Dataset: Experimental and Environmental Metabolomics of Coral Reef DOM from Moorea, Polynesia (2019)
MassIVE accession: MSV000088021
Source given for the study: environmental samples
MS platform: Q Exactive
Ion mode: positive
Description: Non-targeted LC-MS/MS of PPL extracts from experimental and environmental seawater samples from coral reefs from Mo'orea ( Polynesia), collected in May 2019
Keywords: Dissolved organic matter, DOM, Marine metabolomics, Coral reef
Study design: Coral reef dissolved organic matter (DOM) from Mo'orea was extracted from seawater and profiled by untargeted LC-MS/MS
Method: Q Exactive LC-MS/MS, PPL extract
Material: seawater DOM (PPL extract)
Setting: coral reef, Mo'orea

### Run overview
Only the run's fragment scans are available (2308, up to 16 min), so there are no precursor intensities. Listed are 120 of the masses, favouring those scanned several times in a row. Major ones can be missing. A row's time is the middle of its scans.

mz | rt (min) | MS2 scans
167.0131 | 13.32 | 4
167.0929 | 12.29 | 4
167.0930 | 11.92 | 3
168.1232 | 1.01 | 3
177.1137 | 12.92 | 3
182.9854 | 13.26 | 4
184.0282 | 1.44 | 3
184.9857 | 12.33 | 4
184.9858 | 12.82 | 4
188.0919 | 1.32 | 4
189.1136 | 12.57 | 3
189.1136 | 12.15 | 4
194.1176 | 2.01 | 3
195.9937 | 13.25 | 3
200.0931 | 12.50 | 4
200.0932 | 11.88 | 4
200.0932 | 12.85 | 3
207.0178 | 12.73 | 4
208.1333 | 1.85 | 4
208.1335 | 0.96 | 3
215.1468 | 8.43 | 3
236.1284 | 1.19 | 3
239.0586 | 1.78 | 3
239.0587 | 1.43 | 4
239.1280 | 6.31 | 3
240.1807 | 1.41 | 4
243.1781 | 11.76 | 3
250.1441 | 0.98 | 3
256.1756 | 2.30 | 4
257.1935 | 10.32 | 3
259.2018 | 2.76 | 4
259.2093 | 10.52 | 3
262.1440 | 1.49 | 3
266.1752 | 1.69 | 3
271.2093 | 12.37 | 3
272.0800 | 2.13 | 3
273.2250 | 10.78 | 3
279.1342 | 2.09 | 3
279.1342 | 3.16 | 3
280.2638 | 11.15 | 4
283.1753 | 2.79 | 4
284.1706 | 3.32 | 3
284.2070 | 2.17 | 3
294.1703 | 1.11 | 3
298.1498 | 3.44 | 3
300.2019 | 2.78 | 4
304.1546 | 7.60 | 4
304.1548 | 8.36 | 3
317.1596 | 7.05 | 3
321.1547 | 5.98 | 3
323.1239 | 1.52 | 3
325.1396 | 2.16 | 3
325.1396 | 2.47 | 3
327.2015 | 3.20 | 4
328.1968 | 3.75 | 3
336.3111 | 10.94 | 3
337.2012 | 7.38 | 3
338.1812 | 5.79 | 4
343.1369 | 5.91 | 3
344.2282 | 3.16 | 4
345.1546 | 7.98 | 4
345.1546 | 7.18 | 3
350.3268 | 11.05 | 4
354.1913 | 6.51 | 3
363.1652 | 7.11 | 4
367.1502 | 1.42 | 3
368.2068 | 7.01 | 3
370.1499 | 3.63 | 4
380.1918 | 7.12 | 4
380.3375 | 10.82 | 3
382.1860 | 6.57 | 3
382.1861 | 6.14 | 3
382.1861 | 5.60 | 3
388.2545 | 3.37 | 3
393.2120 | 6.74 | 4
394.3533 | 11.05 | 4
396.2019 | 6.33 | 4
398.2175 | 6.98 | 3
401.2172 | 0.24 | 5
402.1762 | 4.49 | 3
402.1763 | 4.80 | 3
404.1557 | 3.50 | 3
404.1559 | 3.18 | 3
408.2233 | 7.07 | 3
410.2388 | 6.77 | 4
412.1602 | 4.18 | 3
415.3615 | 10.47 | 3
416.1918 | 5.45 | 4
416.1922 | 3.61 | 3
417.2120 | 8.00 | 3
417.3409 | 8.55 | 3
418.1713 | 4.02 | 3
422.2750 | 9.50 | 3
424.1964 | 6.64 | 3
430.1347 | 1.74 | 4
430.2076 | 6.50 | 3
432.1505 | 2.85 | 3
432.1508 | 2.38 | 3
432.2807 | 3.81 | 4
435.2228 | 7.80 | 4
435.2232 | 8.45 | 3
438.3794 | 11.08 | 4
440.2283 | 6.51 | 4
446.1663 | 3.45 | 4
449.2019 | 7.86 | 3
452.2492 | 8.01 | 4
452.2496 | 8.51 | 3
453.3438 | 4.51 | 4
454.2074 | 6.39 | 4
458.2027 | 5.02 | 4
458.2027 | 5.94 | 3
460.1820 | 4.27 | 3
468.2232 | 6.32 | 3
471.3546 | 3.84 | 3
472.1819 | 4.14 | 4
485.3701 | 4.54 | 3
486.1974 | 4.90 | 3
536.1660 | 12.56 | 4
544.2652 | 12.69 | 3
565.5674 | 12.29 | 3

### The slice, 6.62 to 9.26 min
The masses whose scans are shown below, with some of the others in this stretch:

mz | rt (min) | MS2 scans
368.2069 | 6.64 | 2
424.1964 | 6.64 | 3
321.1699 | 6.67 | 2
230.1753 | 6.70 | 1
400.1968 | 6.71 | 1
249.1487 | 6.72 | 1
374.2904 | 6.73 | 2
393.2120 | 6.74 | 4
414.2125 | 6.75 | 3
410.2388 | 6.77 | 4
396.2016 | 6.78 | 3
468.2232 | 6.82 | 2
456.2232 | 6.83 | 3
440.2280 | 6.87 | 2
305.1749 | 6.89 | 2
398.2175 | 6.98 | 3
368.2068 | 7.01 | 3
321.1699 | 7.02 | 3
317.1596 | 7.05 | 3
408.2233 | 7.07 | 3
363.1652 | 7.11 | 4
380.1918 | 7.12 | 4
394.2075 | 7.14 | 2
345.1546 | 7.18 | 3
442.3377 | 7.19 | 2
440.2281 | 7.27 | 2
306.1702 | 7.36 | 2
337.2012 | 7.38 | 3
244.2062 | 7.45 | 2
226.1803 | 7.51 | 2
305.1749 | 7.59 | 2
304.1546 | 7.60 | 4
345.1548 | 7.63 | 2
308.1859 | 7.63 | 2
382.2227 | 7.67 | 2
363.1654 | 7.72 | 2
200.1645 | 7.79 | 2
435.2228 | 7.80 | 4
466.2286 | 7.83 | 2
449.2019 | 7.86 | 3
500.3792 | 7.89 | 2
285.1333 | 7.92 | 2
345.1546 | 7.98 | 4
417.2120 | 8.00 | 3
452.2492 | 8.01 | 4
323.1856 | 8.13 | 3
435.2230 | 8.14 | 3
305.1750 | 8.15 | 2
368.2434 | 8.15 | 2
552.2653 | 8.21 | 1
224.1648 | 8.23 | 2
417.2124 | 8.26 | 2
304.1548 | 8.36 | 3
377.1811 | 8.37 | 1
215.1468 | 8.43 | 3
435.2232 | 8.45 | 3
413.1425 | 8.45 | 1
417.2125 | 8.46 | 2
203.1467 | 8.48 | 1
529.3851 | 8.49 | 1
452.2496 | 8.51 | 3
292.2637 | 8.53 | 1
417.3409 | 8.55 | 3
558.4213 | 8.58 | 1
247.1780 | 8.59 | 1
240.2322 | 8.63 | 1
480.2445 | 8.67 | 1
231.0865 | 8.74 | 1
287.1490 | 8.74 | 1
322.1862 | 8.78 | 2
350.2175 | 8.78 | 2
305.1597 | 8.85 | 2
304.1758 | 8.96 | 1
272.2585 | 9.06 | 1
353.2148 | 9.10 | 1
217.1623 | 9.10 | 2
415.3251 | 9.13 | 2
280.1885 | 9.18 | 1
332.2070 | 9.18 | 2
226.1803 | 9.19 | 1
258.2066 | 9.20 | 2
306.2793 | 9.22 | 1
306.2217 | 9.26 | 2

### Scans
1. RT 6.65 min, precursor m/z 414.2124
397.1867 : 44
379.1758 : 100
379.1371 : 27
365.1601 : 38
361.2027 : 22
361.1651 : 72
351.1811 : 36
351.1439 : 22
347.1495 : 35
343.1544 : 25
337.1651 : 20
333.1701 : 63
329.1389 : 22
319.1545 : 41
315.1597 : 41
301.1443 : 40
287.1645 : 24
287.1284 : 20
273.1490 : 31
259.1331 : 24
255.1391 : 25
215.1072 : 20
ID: Likely formula C20H28O8 ([M+NH4]+, ion C20H32NO8+). (p = 0.93).
Assigned peaks:
m/z 397.1867 C20H29O8+ (loss of NH3)
m/z 379.1758 C20H27O7+ (loss of H2O + NH3)
m/z 365.1601 C19H25O7+
m/z 361.1651 C20H25O6+ (loss of 2 H2O + NH3)
m/z 351.1811 C19H27O6+ (loss of CH5NO2)
m/z 351.1439 C18H23O7+
m/z 347.1495 C19H23O6+
m/z 343.1544 C20H23O5+
m/z 337.1651 C18H25O6+ (loss of C2H7NO2)
m/z 333.1701 C19H25O5+
m/z 329.1389 C19H21O5+
m/z 319.1545 C18H23O5+
m/z 315.1597 C19H23O4+
m/z 301.1443 C18H21O4+
m/z 287.1645 C18H23O3+
m/z 287.1284 C17H19O4+
m/z 273.1490 C17H21O3+
m/z 255.1391 C17H19O2+
m/z 215.1072 C14H15O2+

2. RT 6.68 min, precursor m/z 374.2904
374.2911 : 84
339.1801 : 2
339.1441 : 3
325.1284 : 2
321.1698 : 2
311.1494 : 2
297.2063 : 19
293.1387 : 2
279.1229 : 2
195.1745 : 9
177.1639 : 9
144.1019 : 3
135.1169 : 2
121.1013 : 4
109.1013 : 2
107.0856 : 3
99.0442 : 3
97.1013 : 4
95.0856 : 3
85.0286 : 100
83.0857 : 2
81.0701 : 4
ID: [M+H]+ of CAR 13:0;O, C20H39NO5 (rule-based lipid annotation).
Assigned peaks:
m/z 374.2911 precursor
m/z 297.2063 C17H29O4+
m/z 195.1745 C13H23O+ (loss of C7H17NO4)
m/z 177.1639 C13H21+
m/z 97.1013 C7H13+
m/z 85.0286 C4H5O2+

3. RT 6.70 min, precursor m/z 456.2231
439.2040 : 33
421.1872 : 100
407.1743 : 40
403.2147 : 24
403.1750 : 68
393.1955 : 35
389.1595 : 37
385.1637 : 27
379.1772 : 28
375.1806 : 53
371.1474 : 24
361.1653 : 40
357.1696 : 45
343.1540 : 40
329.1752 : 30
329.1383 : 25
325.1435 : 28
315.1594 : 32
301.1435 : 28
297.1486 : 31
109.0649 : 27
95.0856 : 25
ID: Likely formula C22H30O9 ([M+NH4]+, ion C22H34NO9+). (p = 0.98).
Assigned peaks:
m/z 421.1872 C22H29O8+ (loss of H2O + NH3)
m/z 403.1750 C22H27O7+ (loss of 2 H2O + NH3)
m/z 389.1595 C21H25O7+
m/z 385.1637 C22H25O6+
m/z 375.1806 C21H27O6+
m/z 361.1653 C20H25O6+
m/z 357.1696 C21H25O5+
m/z 343.1540 C20H23O5+
m/z 329.1752 C20H25O4+
m/z 329.1383 C19H21O5+
m/z 325.1435 C20H21O4+
m/z 315.1594 C19H23O4+
m/z 297.1486 C19H21O3+
m/z 109.0649 C7H9O+
m/z 95.0856 C7H11+

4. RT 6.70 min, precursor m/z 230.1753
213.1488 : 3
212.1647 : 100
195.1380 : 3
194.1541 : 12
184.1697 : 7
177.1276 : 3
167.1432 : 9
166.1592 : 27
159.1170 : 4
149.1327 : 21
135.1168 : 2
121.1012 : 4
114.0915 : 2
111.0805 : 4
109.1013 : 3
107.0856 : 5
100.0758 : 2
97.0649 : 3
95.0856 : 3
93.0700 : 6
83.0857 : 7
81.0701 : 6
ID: Likely formula C12H23NO3 ([M+H]+, ion C12H24NO3+). (p = 0.98). Likely class: Fatty Acyls.
Assigned peaks:
m/z 212.1647 C12H22NO2+ (loss of H2O)
m/z 194.1541 C12H20NO+ (loss of 2 H2O)
m/z 184.1697 C11H22NO+ (loss of CH2O2)
m/z 167.1432 C11H19O+ (loss of CH5NO2)
m/z 166.1592 C11H20N+ (loss of CH2O2 + H2O)
m/z 149.1327 C11H17+
m/z 107.0856 C8H11+
m/z 93.0700 C7H9+
m/z 83.0857 C6H11+ (loss of C6H13NO3)
m/z 81.0701 C6H9+ (loss of C6H15NO3)
Possible structures for C12H23NO3 [M+H]+ (probability):
12-amino-12-oxododecanoic acid, NC(=O)CCCCCCCCCCC(=O)O (in silico) 0.21
other 0.79

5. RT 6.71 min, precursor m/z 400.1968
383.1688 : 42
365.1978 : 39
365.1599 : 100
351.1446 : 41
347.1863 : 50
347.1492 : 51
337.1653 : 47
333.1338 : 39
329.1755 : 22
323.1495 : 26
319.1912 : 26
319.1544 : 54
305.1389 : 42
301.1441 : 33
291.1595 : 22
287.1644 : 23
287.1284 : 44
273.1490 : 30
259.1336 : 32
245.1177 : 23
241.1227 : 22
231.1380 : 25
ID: Likely formula C19H26O8 ([M+NH4]+, ion C19H30NO8+). (p = 0.96).
Assigned peaks:
m/z 365.1599 C19H25O7+ (loss of H2O + NH3)
m/z 351.1446 C18H23O7+
m/z 347.1492 C19H23O6+ (loss of 2 H2O + NH3)
m/z 337.1653 C18H25O6+ (loss of CH5NO2)
m/z 333.1338 C18H21O6+
m/z 323.1495 C17H23O6+ (loss of C2H7NO2)
m/z 319.1544 C18H23O5+
m/z 305.1389 C17H21O5+
m/z 301.1441 C18H21O4+
m/z 291.1595 C17H23O4+ (loss of C2H7NO4)
m/z 287.1644 C18H23O3+
m/z 287.1284 C17H19O4+
m/z 273.1490 C17H21O3+
m/z 259.1336 C16H19O3+
m/z 241.1227 C16H17O2+
m/z 231.1380 C15H19O2+ (loss of C4H11NO6)

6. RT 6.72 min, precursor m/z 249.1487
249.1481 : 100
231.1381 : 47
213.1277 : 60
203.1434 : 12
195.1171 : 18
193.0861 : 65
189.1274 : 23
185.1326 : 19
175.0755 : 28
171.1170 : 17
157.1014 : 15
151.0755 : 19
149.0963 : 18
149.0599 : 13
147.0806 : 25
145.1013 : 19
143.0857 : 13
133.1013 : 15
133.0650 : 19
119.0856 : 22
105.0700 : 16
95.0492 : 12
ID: Likely formula C15H20O3 ([M+H]+, ion C15H21O3+). (p = 0.88).
Assigned peaks:
m/z 249.1481 precursor
m/z 231.1381 C15H19O2+ (loss of H2O)
m/z 213.1277 C15H17O+ (loss of 2 H2O)
m/z 203.1434 C14H19O+ (loss of CH2O2)
m/z 195.1171 C15H15+ (loss of 3 H2O)
m/z 193.0861 C11H13O3+ (loss of C4H8)
m/z 189.1274 C13H17O+ (loss of C2H4O2)
m/z 185.1326 C14H17+ (loss of CH2O2 + H2O)
m/z 175.0755 C11H11O2+ (loss of C4H10O)
m/z 171.1170 C13H15+ (loss of C2H6O3)
m/z 157.1014 C12H13+ (loss of C3H8O3)
m/z 151.0755 C9H11O2+ (loss of C6H10O)
m/z 149.0963 C10H13O+ (loss of C5H8O2)
m/z 149.0599 C9H9O2+ (loss of C6H12O)
m/z 147.0806 C10H11O+ (loss of C5H10O2)
m/z 145.1013 C11H13+ (loss of C4H8O3)
m/z 143.0857 C11H11+ (loss of C4H10O3)
m/z 133.1013 C10H13+ (loss of C5H8O3)
m/z 133.0650 C9H9O+ (loss of C6H12O2)
m/z 119.0856 C9H11+ (loss of C6H10O3)
m/z 105.0700 C8H9+ (loss of C7H12O3)
m/z 95.0492 C6H7O+ (loss of C9H14O2)

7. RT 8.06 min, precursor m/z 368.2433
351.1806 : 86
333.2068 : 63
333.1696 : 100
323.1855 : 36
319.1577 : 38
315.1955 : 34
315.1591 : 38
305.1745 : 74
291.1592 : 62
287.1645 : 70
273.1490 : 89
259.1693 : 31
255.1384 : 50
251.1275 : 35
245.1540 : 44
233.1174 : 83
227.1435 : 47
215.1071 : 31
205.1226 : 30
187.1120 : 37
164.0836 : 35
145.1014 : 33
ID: Likely formula C20H30O5 ([M+NH4]+, ion C20H34NO5+). (p = 0.93).
Assigned peaks:
m/z 333.2068 C20H29O4+ (loss of H2O + NH3)
m/z 323.1855 C18H27O5+ (loss of C2H7N)
m/z 315.1955 C20H27O3+ (loss of 2 H2O + NH3)
m/z 305.1745 C18H25O4+
m/z 291.1592 C17H23O4+
m/z 287.1645 C18H23O3+
m/z 273.1490 C17H21O3+
m/z 259.1693 C17H23O2+
m/z 255.1384 C17H19O2+
m/z 251.1275 C14H19O4+ (loss of C6H15NO)
m/z 205.1226 C13H17O2+ (loss of C7H17NO3)
m/z 187.1120 C13H15O+
m/z 164.0836 C10H12O2+•
m/z 145.1014 C11H13+

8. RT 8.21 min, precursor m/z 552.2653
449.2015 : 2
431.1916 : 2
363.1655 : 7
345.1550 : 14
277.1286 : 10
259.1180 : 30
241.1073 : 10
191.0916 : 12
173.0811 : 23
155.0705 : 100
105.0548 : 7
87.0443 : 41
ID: [M+NH4]+ of C24H38O13, probably CC(O)CC(=O)OC(C)CC(=O)OC(C)CC(=O)OC(C)CC(=O)OC(C)CC(=O)OC(C)CC(=O)O. (p = 0.76). Likely class: Carboxylic acids and derivatives.
Assigned peaks:
m/z 363.1655 C16H27O9+ (loss of C8H15NO4)
m/z 345.1550 C16H25O8+
m/z 277.1286 C12H21O7+
m/z 259.1180 C12H19O6+
m/z 241.1073 C12H17O5+
m/z 191.0916 C8H15O5+
m/z 173.0811 C8H13O4+
m/z 155.0705 C8H11O3+
m/z 105.0548 C4H9O3+
m/z 87.0443 C4H7O2+
Possible structures for C24H38O13 [M+NH4]+ (probability):
CC(O)CC(=O)OC(C)CC(=O)OC(C)CC(=O)OC(C)CC(=O)OC(C)CC(=O)OC(C)CC(=O)O 0.76
other 0.24

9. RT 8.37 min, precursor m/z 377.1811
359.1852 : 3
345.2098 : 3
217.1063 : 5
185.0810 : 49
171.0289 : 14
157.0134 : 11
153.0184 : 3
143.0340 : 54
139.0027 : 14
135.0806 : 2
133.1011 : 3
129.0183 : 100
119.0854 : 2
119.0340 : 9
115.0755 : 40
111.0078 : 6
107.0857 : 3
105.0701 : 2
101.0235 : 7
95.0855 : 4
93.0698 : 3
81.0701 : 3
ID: Tentatively CCCCOC(=O)CC(O)(CC(=O)OCCCC)C(=O)OCC(=O)OC or a related isomer (C17H28O9, [M+H]+). (p = 0.52). Likely class: Carboxylic acids and derivatives.
Assigned peaks:
m/z 217.1063 C10H17O5+ (loss of C7H12O4)
m/z 185.0810 C9H13O4+ (loss of C8H16O5)
m/z 171.0289 C7H7O5+
m/z 157.0134 C6H5O5+
m/z 143.0340 C6H7O4+
m/z 129.0183 C5H5O4+
m/z 119.0340 C4H7O4+
m/z 115.0755 C6H11O2+
m/z 111.0078 C5H3O3+
m/z 101.0235 C4H5O3+

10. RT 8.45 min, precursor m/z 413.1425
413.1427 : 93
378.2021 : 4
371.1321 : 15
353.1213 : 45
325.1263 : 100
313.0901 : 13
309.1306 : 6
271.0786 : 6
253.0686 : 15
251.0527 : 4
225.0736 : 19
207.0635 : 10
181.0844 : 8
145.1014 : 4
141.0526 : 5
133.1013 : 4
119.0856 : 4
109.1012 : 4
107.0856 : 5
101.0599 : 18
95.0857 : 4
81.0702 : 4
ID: Likely formula C17H26O10 ([M+Na]+, ion C17H26NaO10+). (p = 0.96). Likely class: Carboxylic acids and derivatives.
Assigned peaks:
m/z 413.1427 precursor
m/z 371.1321 C15H24NaO9+ (loss of C2H2O)
m/z 353.1213 C15H22NaO8+ (loss of C2H4O2)
m/z 325.1263 C14H22NaO7+ (loss of C3H4O3)
m/z 313.0901 C12H18NaO8+ (loss of C5H8O2)
m/z 309.1306 C14H22NaO6+ (loss of C3H4O4)
m/z 271.0786 C10H16NaO7+ (loss of C7H10O3)
m/z 253.0686 C10H14NaO6+ (loss of C7H12O4)
m/z 225.0736 C9H14NaO5+ (loss of C8H12O5)
m/z 207.0635 C9H12NaO4+
m/z 181.0844 C8H14NaO3+
m/z 141.0526 C5H10NaO3+
m/z 133.1013 C10H13+
m/z 107.0856 C8H11+
m/z 101.0599 C5H9O2+

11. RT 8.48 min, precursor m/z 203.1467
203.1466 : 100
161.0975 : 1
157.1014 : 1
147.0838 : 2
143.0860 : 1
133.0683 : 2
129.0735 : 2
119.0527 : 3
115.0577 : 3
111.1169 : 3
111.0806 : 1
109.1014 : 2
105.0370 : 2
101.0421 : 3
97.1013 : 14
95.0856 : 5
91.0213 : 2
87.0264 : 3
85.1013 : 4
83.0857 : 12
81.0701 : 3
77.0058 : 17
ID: Likely formula C11H22OS ([M+H]+, ion C11H23OS+). (p = 0.73).
Assigned peaks:
m/z 203.1466 precursor
m/z 147.0838 C7H15OS+ (loss of C4H8)
m/z 133.0683 C6H13OS+ (loss of C5H10)
m/z 129.0735 C7H13S+ (loss of C4H10O)
m/z 119.0527 C5H11OS+ (loss of C6H12)
m/z 115.0577 C6H11S+ (loss of C5H12O)
m/z 111.1169 C8H15+ (loss of C3H8OS)
m/z 111.0806 C7H11O+
m/z 109.1014 C8H13+
m/z 105.0370 C4H9OS+ (loss of C7H14)
m/z 101.0421 C5H9S+ (loss of C6H14O)
m/z 97.1013 C7H13+ (loss of C4H10OS)
m/z 95.0856 C7H11+
m/z 91.0213 C3H7OS+ (loss of C8H16)
m/z 87.0264 C4H7S+ (loss of C7H16O)
m/z 85.1013 C6H13+ (loss of C5H10OS)
m/z 83.0857 C6H11+ (loss of C5H12OS)
m/z 81.0701 C6H9+
m/z 77.0058 C2H5OS+ (loss of C9H18)

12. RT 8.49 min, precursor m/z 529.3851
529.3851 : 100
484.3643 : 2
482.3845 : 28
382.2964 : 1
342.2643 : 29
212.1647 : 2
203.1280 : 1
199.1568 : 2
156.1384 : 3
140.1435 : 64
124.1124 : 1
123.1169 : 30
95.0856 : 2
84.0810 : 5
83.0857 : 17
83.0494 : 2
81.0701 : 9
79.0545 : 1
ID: Ion formula probably C28H53N2O7+. (p = 0.58).
Assigned peaks:
m/z 529.3851 precursor
m/z 342.2643 C19H36NO4+ (loss of C9H17NO3)
m/z 156.1384 C9H18NO+
m/z 140.1435 C9H18N+
m/z 123.1169 C9H15+
m/z 84.0810 C5H10N+
m/z 83.0857 C6H11+
m/z 81.0701 C6H9+

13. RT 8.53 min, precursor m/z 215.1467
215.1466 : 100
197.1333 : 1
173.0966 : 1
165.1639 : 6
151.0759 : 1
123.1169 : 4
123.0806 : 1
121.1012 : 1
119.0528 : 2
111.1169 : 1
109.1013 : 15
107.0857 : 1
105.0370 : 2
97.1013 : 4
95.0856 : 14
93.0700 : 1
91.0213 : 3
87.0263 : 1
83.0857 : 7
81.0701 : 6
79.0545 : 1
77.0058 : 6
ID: Likely formula C12H22OS ([M+H]+, ion C12H23OS+). (p = 0.92).
Assigned peaks:
m/z 215.1466 precursor
m/z 165.1639 C12H21+ (loss of H2OS)
m/z 123.1169 C9H15+ (loss of C3H8OS)
m/z 123.0806 C8H11O+
m/z 121.1012 C9H13+
m/z 119.0528 C5H11OS+ (loss of C7H12)
m/z 111.1169 C8H15+ (loss of C4H8OS)
m/z 109.1013 C8H13+ (loss of C4H10OS)
m/z 107.0857 C8H11+
m/z 105.0370 C4H9OS+ (loss of C8H14)
m/z 97.1013 C7H13+ (loss of C5H10OS)
m/z 95.0856 C7H11+ (loss of C5H12OS)
m/z 93.0700 C7H9+
m/z 91.0213 C3H7OS+ (loss of C9H16)
m/z 87.0263 C4H7S+ (loss of C8H16O)
m/z 83.0857 C6H11+ (loss of C6H12OS)
m/z 81.0701 C6H9+ (loss of C6H14OS)
m/z 77.0058 C2H5OS+ (loss of C10H18)

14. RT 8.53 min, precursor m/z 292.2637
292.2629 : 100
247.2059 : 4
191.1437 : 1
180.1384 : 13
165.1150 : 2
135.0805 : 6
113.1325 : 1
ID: Likely formula C19H33NO ([M+H]+, ion C19H34NO+). (p = 0.98). Likely class: Benzene and substituted derivatives.
Assigned peaks:
m/z 292.2629 precursor
m/z 247.2059 C17H27O+ (loss of C2H7N)
m/z 191.1437 C13H19O+ (loss of C6H15N)
m/z 180.1384 C11H18NO+ (loss of C8H16)
m/z 165.1150 C10H15NO+•
m/z 135.0805 C9H11O+ (loss of C10H23N)
m/z 113.1325 C8H17+ (loss of C11H17NO)

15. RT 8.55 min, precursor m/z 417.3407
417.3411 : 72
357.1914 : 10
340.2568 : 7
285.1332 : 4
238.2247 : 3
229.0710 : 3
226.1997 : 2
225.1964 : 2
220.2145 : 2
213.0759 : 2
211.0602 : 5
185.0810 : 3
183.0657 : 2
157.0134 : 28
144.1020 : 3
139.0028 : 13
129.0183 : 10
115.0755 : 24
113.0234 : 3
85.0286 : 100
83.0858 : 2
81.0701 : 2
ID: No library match. No formula scored well. Low-mass fragments fit 157.0134 C6H5O5+, 129.0183 C5H5O4+, 115.0755 C6H11O2+, 85.0286 C4H5O2+.

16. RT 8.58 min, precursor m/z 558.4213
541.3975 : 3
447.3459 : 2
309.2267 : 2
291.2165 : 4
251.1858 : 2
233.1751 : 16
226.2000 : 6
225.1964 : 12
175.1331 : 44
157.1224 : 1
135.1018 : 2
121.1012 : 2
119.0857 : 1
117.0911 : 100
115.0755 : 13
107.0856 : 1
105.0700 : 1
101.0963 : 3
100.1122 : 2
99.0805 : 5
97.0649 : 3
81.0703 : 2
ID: Tentatively PPG (9), CC(O)COC(C)COC(C)COC(C)COC(C)COC(C)COC(C)COC(C)COC(C)CO (C27H56O10, [M+NH4]+). (p = 0.66). Likely class: Organooxygen compounds.
Assigned peaks:
m/z 291.2165 C15H31O5+
m/z 233.1751 C12H25O4+
m/z 175.1331 C9H19O3+
m/z 117.0911 C6H13O2+
m/z 115.0755 C6H11O2+
m/z 99.0805 C6H11O+
Possible structures for C27H56O10 [M+NH4]+ (probability):
PPG (9), CC(O)COC(C)COC(C)COC(C)COC(C)COC(C)COC(C)COC(C)COC(C)CO 0.66
other 0.34

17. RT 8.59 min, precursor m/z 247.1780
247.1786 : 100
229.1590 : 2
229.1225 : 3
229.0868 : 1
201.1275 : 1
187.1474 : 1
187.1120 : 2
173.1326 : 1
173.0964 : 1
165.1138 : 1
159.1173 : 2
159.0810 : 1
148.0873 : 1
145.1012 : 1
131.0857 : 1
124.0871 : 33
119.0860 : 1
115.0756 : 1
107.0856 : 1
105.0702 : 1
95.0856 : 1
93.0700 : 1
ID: Ion formula C13H24N2NaO+; adduct and structure open. Another ion of the same compound would help confirm this.

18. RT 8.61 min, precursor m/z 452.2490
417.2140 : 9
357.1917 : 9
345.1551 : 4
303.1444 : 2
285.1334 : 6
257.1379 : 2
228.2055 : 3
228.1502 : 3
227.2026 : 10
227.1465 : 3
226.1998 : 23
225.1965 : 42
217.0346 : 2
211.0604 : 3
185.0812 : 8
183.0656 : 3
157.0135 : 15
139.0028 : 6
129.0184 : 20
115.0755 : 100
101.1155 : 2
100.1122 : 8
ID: Likely formula C20H34O10 ([M+NH4]+, ion C20H38NO10+). (p = 0.95). Likely class: Carboxylic acids and derivatives.
Assigned peaks:
m/z 357.1917 C18H29O7+
m/z 185.0812 C9H13O4+
m/z 157.0135 C6H5O5+
m/z 129.0184 C5H5O4+
m/z 115.0755 C6H11O2+

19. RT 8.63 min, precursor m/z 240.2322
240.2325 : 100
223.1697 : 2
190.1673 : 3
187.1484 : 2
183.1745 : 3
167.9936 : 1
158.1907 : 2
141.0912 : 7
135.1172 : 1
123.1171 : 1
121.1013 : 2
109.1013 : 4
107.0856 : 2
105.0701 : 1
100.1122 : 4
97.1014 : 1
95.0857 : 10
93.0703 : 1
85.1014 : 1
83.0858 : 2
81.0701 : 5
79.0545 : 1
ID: Ion formula C15H30NO+; adduct and structure open. (p = 0.99).
Assigned peaks:
m/z 240.2325 precursor
m/z 183.1745 C12H23O+ (loss of C3H7N)
m/z 158.1907 C10H24N+ (loss of C5H6O)
m/z 123.1171 C9H15+ (loss of C6H15NO)
m/z 121.1013 C9H13+
m/z 109.1013 C8H13+ (loss of C7H17NO)
m/z 107.0856 C8H11+
m/z 105.0701 C8H9+
m/z 100.1122 C6H14N+ (loss of C9H16O)
m/z 97.1014 C7H13+ (loss of C8H17NO)
m/z 95.0857 C7H11+ (loss of C8H19NO)
m/z 93.0703 C7H9+
m/z 85.1014 C6H13+ (loss of C9H17NO)
m/z 83.0858 C6H11+ (loss of C9H19NO)
m/z 81.0701 C6H9+ (loss of C9H21NO)
m/z 79.0545 C6H7+

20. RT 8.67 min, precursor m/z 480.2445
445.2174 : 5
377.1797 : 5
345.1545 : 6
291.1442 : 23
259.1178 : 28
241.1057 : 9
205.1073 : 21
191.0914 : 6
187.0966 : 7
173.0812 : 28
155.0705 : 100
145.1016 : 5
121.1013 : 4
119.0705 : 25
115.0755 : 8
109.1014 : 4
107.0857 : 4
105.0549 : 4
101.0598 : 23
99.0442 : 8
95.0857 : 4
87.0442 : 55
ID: Likely formula C21H34O11 ([M+NH4]+, ion C21H38NO11+). (p = 0.96).
Assigned peaks:
m/z 345.1545 C16H25O8+ (loss of C5H13NO3)
m/z 291.1442 C13H23O7+ (loss of C8H15NO4)
m/z 259.1178 C12H19O6+
m/z 205.1073 C9H17O5+
m/z 191.0914 C8H15O5+
m/z 187.0966 C9H15O4+
m/z 173.0812 C8H13O4+
m/z 155.0705 C8H11O3+
m/z 145.1016 C11H13+
m/z 119.0705 C5H11O3+
m/z 115.0755 C6H11O2+
m/z 109.1014 C8H13+
m/z 107.0857 C8H11+
m/z 101.0598 C5H9O2+
m/z 99.0442 C5H7O2+
m/z 87.0442 C4H7O2+

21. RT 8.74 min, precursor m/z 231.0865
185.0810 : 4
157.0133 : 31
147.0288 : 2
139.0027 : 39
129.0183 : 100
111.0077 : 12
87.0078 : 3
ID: Ion formula C10H15O6+; adduct and structure open. (p = 1.00). Likely class: Carboxylic acids and derivatives.
Assigned peaks:
m/z 157.0133 C6H5O5+ (loss of C4H10O)
m/z 129.0183 C5H5O4+ (loss of C5H10O2)
m/z 111.0077 C5H3O3+ (loss of C5H12O3)

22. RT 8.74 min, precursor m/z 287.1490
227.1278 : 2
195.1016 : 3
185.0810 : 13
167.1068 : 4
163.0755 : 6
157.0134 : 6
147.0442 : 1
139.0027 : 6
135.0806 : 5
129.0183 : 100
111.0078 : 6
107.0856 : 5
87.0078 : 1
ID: Ion formula probably C14H23O6+. (p = 0.85).
Assigned peaks:
m/z 185.0810 C9H13O4+ (loss of C5H10O2)
m/z 157.0134 C6H5O5+ (loss of C8H18O)
m/z 135.0806 C9H11O+ (loss of C5H12O5)
m/z 129.0183 C5H5O4+ (loss of C9H18O2)
m/z 111.0078 C5H3O3+ (loss of C9H20O3)
m/z 107.0856 C8H11+ (loss of C6H12O6)

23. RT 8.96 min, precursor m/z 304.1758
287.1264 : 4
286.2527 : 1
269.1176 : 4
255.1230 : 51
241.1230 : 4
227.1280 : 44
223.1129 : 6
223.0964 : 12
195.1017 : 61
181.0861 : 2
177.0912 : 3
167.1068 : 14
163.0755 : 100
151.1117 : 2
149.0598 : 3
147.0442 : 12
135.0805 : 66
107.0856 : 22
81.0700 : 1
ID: Ion formula C14H26NO6+; adduct and structure open. (p = 1.00).
Assigned peaks:
m/z 255.1230 C13H19O5+
m/z 227.1280 C12H19O4+ (loss of C2H7NO2)
m/z 223.0964 C12H15O4+
m/z 195.1017 C11H15O3+
m/z 167.1068 C10H15O2+ (loss of C4H11NO4)
m/z 163.0755 C10H11O2+
m/z 147.0442 C9H7O2+
m/z 135.0805 C9H11O+
m/z 107.0856 C8H11+ (loss of C6H15NO6)

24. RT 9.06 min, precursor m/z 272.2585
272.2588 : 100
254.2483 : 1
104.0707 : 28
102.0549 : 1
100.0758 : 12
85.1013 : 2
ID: Likely formula C16H33NO2 ([M+H]+, ion C16H34NO2+). (p = 0.91).
Assigned peaks:
m/z 272.2588 precursor
m/z 254.2483 C16H32NO+ (loss of H2O)
m/z 104.0707 C4H10NO2+ (loss of C12H24)
m/z 100.0758 C5H10NO+ (loss of C11H24O)
m/z 85.1013 C6H13+ (loss of C10H21NO2)

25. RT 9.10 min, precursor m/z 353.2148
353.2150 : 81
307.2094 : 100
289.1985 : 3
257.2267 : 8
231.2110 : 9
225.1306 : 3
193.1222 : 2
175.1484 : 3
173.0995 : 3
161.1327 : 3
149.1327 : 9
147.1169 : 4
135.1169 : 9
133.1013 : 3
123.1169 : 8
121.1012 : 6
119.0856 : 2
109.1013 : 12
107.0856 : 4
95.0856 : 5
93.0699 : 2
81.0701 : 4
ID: Likely formula C20H32O3S ([M+H]+, ion C20H33O3S+). (p = 0.88).
Assigned peaks:
m/z 353.2150 precursor
m/z 307.2094 C19H31OS+ (loss of CH2O2)
m/z 257.2267 C19H29+ (loss of CH4O3S)
m/z 231.2110 C17H27+ (loss of C3H6O3S)
m/z 149.1327 C11H17+
m/z 135.1169 C10H15+
m/z 123.1169 C9H15+
m/z 121.1012 C9H13+
m/z 109.1013 C8H13+
m/z 95.0856 C7H11+

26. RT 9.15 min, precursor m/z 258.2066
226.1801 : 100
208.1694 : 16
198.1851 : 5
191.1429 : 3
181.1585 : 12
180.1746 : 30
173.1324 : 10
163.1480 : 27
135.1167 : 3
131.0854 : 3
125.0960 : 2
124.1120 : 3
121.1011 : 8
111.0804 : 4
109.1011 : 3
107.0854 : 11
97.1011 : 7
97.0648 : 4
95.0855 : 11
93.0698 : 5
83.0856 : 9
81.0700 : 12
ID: Likely formula C14H27NO3 ([M+H]+, ion C14H28NO3+). (p = 0.99). Likely class: Fatty Acyls.
Assigned peaks:
m/z 226.1801 C13H24NO2+ (loss of CH4O)
m/z 208.1694 C13H22NO+
m/z 198.1851 C12H24NO+ (loss of C2H4O2)
m/z 181.1585 C12H21O+ (loss of C2H7NO2)
m/z 180.1746 C12H22N+ (loss of C2H6O3)
m/z 173.1324 C13H17+
m/z 163.1480 C12H19+
m/z 121.1011 C9H13+
m/z 107.0854 C8H11+
m/z 97.1011 C7H13+ (loss of C7H15NO3)
m/z 95.0855 C7H11+ (loss of C7H17NO3)
m/z 93.0698 C7H9+
m/z 83.0856 C6H11+ (loss of C8H17NO3)
m/z 81.0700 C6H9+ (loss of C8H19NO3)
Possible structures for C14H27NO3 [M+H]+ (probability):
COC(=O)CCCCCCCCCCCC(N)=O (in silico) 0.09
14-amino-14-oxotetradecanoic acid, NC(=O)CCCCCCCCCCCCC(=O)O (in silico) 0.03
other 0.88

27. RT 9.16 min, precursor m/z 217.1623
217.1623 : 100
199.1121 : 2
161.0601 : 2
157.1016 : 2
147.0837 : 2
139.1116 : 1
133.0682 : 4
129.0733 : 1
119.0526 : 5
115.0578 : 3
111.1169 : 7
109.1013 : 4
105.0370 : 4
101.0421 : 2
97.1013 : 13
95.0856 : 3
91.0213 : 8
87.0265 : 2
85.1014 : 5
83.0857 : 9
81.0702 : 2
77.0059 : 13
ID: Likely formula C12H24OS ([M+H]+, ion C12H25OS+). (p = 0.98).
Assigned peaks:
m/z 217.1623 precursor
m/z 147.0837 C7H15OS+ (loss of C5H10)
m/z 139.1116 C9H15O+
m/z 133.0682 C6H13OS+ (loss of C6H12)
m/z 129.0733 C7H13S+ (loss of C5H12O)
m/z 119.0526 C5H11OS+ (loss of C7H14)
m/z 115.0578 C6H11S+ (loss of C6H14O)
m/z 111.1169 C8H15+ (loss of C4H10OS)
m/z 109.1013 C8H13+
m/z 105.0370 C4H9OS+ (loss of C8H16)
m/z 101.0421 C5H9S+ (loss of C7H16O)
m/z 97.1013 C7H13+ (loss of C5H12OS)
m/z 95.0856 C7H11+
m/z 91.0213 C3H7OS+ (loss of C9H18)
m/z 87.0265 C4H7S+ (loss of C8H18O)
m/z 85.1014 C6H13+ (loss of C6H12OS)
m/z 83.0857 C6H11+ (loss of C6H14OS)
m/z 81.0702 C6H9+
m/z 77.0059 C2H5OS+ (loss of C10H20)

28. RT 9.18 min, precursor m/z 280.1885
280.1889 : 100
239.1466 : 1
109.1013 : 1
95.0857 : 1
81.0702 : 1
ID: Comes out with scan 26, and the two masses fit one molecule, C14H27NO3, as [M+H]+ there and [M+Na]+ here. So this ion is probably C14H27NNaO3+.
Assigned peaks:
m/z 280.1889 precursor
m/z 109.1013 C8H13+ (loss of C6H14NNaO3)
m/z 95.0857 C7H11+ (loss of C7H16NNaO3)
m/z 81.0702 C6H9+ (loss of C8H18NNaO3)

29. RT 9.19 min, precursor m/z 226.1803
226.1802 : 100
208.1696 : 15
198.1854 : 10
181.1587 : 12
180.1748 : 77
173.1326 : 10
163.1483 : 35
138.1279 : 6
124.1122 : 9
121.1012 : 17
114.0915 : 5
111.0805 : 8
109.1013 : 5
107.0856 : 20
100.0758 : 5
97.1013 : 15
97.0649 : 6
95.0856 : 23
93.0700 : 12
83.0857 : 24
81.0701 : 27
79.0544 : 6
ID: Level 3: related to the [M+H-H2O]+ ion of Brassylic acid, O=C(O)CCCCCCCCCCCC(=O)O, with +HN -O (-0.9840 Da). (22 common, 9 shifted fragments) That gives C13H24NO2+. Probably O replaced by NH (such as acid to amide); the site is not known. The formula is firmer than the structure.
Assigned peaks:
m/z 226.1802 precursor
m/z 208.1696 C13H22NO+ (loss of H2O)
m/z 181.1587 C12H21O+ (loss of CH3NO)
m/z 180.1748 C12H22N+ (loss of CH2O2)
m/z 173.1326 C13H17+ (loss of 2 H2O + NH3)
m/z 163.1483 C12H19+ (loss of CH5NO2)
m/z 138.1279 C9H16N+ (loss of C4H8O2)
m/z 124.1122 C8H14N+ (loss of C5H10O2)
m/z 121.1012 C9H13+ (loss of C4H11NO2)
m/z 114.0915 C6H12NO+ (loss of C7H12O)
m/z 111.0805 C7H11O+ (loss of C6H13NO)
m/z 109.1013 C8H13+ (loss of C5H11NO2)
m/z 107.0856 C8H11+ (loss of C5H13NO2)
m/z 100.0758 C5H10NO+ (loss of C8H14O)
m/z 97.1013 C7H13+ (loss of C6H11NO2)
m/z 97.0649 C6H9O+ (loss of C7H15NO)
m/z 95.0856 C7H11+ (loss of C6H13NO2)
m/z 93.0700 C7H9+ (loss of C6H15NO2)
m/z 83.0857 C6H11+ (loss of C7H13NO2)
m/z 81.0701 C6H9+ (loss of C7H15NO2)
m/z 79.0544 C6H7+ (loss of C7H17NO2)

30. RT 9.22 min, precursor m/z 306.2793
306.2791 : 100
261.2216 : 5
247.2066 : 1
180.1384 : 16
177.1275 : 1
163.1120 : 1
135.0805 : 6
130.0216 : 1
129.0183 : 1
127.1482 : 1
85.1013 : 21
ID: Likely formula C20H35NO ([M+H]+, ion C20H36NO+). (p = 0.80). Likely class: Benzene and substituted derivatives.
Assigned peaks:
m/z 306.2791 precursor
m/z 261.2216 C18H29O+ (loss of C2H7N)
m/z 180.1384 C11H18NO+ (loss of C9H18)
m/z 177.1275 C12H17O+ (loss of C8H19N)
m/z 135.0805 C9H11O+ (loss of C11H25N)
m/z 127.1482 C9H19+ (loss of C11H17NO)
m/z 85.1013 C6H13+

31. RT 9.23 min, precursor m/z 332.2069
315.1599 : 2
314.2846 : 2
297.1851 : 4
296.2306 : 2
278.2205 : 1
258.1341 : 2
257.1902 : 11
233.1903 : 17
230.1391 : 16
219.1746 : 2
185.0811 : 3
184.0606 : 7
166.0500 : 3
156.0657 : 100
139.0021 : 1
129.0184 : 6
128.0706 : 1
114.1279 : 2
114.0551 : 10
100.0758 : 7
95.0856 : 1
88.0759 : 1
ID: Likely formula C16H29NO6 ([M+H]+, ion C16H30NO6+). (p = 0.95).
Assigned peaks:
m/z 230.1391 C11H20NO4+ (loss of C5H10O2)
m/z 156.0657 C7H10NO3+ (loss of C9H20O3)
m/z 129.0184 C5H5O4+
m/z 114.0551 C5H8NO2+
m/z 100.0758 C5H10NO+

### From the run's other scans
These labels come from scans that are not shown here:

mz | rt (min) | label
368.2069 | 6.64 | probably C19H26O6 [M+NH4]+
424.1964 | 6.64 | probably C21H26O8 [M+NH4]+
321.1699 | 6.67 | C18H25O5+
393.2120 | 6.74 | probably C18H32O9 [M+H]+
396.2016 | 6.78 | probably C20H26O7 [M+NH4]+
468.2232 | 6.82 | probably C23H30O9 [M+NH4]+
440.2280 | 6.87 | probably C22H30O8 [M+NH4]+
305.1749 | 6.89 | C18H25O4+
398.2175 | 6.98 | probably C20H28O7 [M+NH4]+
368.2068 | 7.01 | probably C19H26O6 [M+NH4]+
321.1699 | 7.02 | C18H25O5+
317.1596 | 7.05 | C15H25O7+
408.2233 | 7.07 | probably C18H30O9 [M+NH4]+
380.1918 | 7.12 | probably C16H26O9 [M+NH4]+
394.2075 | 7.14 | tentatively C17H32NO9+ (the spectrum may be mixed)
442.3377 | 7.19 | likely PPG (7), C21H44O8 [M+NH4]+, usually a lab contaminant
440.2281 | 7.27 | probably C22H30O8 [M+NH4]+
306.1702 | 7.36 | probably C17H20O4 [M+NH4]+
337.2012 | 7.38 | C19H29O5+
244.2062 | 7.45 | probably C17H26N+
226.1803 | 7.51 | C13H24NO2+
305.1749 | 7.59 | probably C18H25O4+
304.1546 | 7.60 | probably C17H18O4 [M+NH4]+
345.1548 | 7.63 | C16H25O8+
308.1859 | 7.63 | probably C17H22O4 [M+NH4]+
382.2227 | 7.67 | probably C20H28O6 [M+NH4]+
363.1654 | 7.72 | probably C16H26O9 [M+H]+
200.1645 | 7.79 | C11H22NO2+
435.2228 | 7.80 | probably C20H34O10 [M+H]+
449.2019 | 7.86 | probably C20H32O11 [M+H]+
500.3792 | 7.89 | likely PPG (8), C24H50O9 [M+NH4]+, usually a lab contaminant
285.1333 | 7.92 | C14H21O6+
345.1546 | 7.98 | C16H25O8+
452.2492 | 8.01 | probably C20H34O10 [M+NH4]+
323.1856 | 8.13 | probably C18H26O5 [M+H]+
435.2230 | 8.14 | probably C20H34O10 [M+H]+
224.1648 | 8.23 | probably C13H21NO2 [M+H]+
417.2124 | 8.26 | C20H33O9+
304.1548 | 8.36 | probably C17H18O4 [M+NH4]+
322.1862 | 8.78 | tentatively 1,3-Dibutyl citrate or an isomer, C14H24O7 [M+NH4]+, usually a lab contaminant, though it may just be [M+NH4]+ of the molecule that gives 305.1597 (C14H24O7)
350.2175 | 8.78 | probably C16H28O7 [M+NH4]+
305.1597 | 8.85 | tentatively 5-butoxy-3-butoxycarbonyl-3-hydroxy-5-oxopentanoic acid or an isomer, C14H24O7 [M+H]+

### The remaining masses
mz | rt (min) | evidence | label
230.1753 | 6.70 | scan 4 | probably C12H23NO3 [M+H]+
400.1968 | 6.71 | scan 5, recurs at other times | probably C19H26O8 [M+NH4]+ (perhaps background, or a peak's tail)
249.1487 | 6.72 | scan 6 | probably C15H20O3 [M+H]+
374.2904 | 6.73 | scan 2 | CAR 13:0;O, C20H39NO5 [M+H]+
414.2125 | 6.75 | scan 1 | probably C20H28O8 [M+NH4]+
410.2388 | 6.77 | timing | probably [M+NH4]+ of the molecule that gives 393.2120 (C18H32O9)
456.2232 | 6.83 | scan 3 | probably C22H30O9 [M+NH4]+
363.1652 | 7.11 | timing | probably [M+H]+ of the molecule that gives 380.1918 (C16H26O9)
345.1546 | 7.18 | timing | probably [M+H-H2O]+ of the molecule that gives 380.1918 (C16H26O9)
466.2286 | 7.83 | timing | probably [M+NH4]+ of the molecule that gives 449.2019 (C20H32O11)
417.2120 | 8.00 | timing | probably [M+H-H2O]+ of the molecule that gives 452.2492 (C20H34O10)
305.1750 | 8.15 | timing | probably [M+H-H2O]+ of the molecule that gives 323.1856 (C18H26O5)
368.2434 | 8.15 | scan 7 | probably C20H30O5 [M+NH4]+
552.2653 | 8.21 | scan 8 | likely CC(O)CC(=O)OC(C)CC(=O)OC(C)CC(=O)OC(C)CC(=O)OC(C)CC(=O)OC(C)CC(=O)O, C24H38O13 [M+NH4]+, usually a lab contaminant
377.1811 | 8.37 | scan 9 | tentatively CCCCOC(=O)CC(O)(CC(=O)OCCCC)C(=O)OCC(=O)OC or an isomer, C17H28O9 [M+H]+
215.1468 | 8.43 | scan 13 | probably C12H22OS [M+H]+
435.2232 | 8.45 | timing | probably [M+H]+ of the molecule that gives 452.2496 (C20H34O10)
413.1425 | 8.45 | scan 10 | probably C17H26O10 [M+Na]+
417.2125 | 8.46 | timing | probably [M+H-H2O]+ of the molecule that gives 452.2496 (C20H34O10)
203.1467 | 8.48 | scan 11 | probably C11H22OS [M+H]+
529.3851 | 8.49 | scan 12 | tentatively C28H53N2O7+
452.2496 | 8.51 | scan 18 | probably C20H34O10 [M+NH4]+
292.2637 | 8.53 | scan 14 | probably C19H33NO [M+H]+
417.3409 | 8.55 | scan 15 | no label
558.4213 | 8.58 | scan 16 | tentatively PPG (9), C27H56O10 [M+NH4]+, usually a lab contaminant
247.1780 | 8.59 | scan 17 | probably C13H24N2NaO+
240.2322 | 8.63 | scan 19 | C15H30NO+
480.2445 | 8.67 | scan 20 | probably C21H34O11 [M+NH4]+
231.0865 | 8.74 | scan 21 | C10H15O6+
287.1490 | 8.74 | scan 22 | tentatively C14H23O6+
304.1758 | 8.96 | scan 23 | C14H26NO6+
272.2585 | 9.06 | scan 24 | probably C16H33NO2 [M+H]+
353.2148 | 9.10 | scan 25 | probably C20H32O3S [M+H]+
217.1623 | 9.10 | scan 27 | probably C12H24OS [M+H]+
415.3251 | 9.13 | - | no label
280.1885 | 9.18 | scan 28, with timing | probably [M+Na]+ of the molecule that gives 258.2066 (C14H27NO3)
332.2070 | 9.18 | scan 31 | probably C16H29NO6 [M+H]+
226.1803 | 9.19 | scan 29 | C13H24NO2+
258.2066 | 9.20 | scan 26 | probably C14H27NO3 [M+H]+
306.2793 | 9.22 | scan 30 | probably C20H35NO [M+H]+
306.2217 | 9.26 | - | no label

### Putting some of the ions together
- At 6.74 min, 2 masses probably come from one molecule, C18H32O9: 393.2120 [M+H]+ and 410.2388 [M+NH4]+.
- At 7.12 min, 3 masses probably come from one molecule, C16H26O9: 380.1918 [M+NH4]+, 363.1652 [M+H]+ and 345.1546 [M+H-H2O]+.
- At 7.86 min, 2 masses probably come from one molecule, C20H32O11: 449.2019 [M+H]+ and 466.2286 [M+NH4]+.
- At 8.01 min, 2 masses probably come from one molecule, C20H34O10: 452.2492 [M+NH4]+ and 417.2120 [M+H-H2O]+.
- At 8.13 min, 2 masses probably come from one molecule, C18H26O5: 323.1856 [M+H]+ and 305.1750 [M+H-H2O]+.
- At 8.51 min, 3 masses probably come from one molecule, C20H34O10: 452.2496 [M+NH4]+, 435.2232 [M+H]+ and 417.2125 [M+H-H2O]+.
- At 9.20 min, 2 masses probably come from one molecule, C14H27NO3: 258.2066 [M+H]+ and 280.1885 [M+Na]+.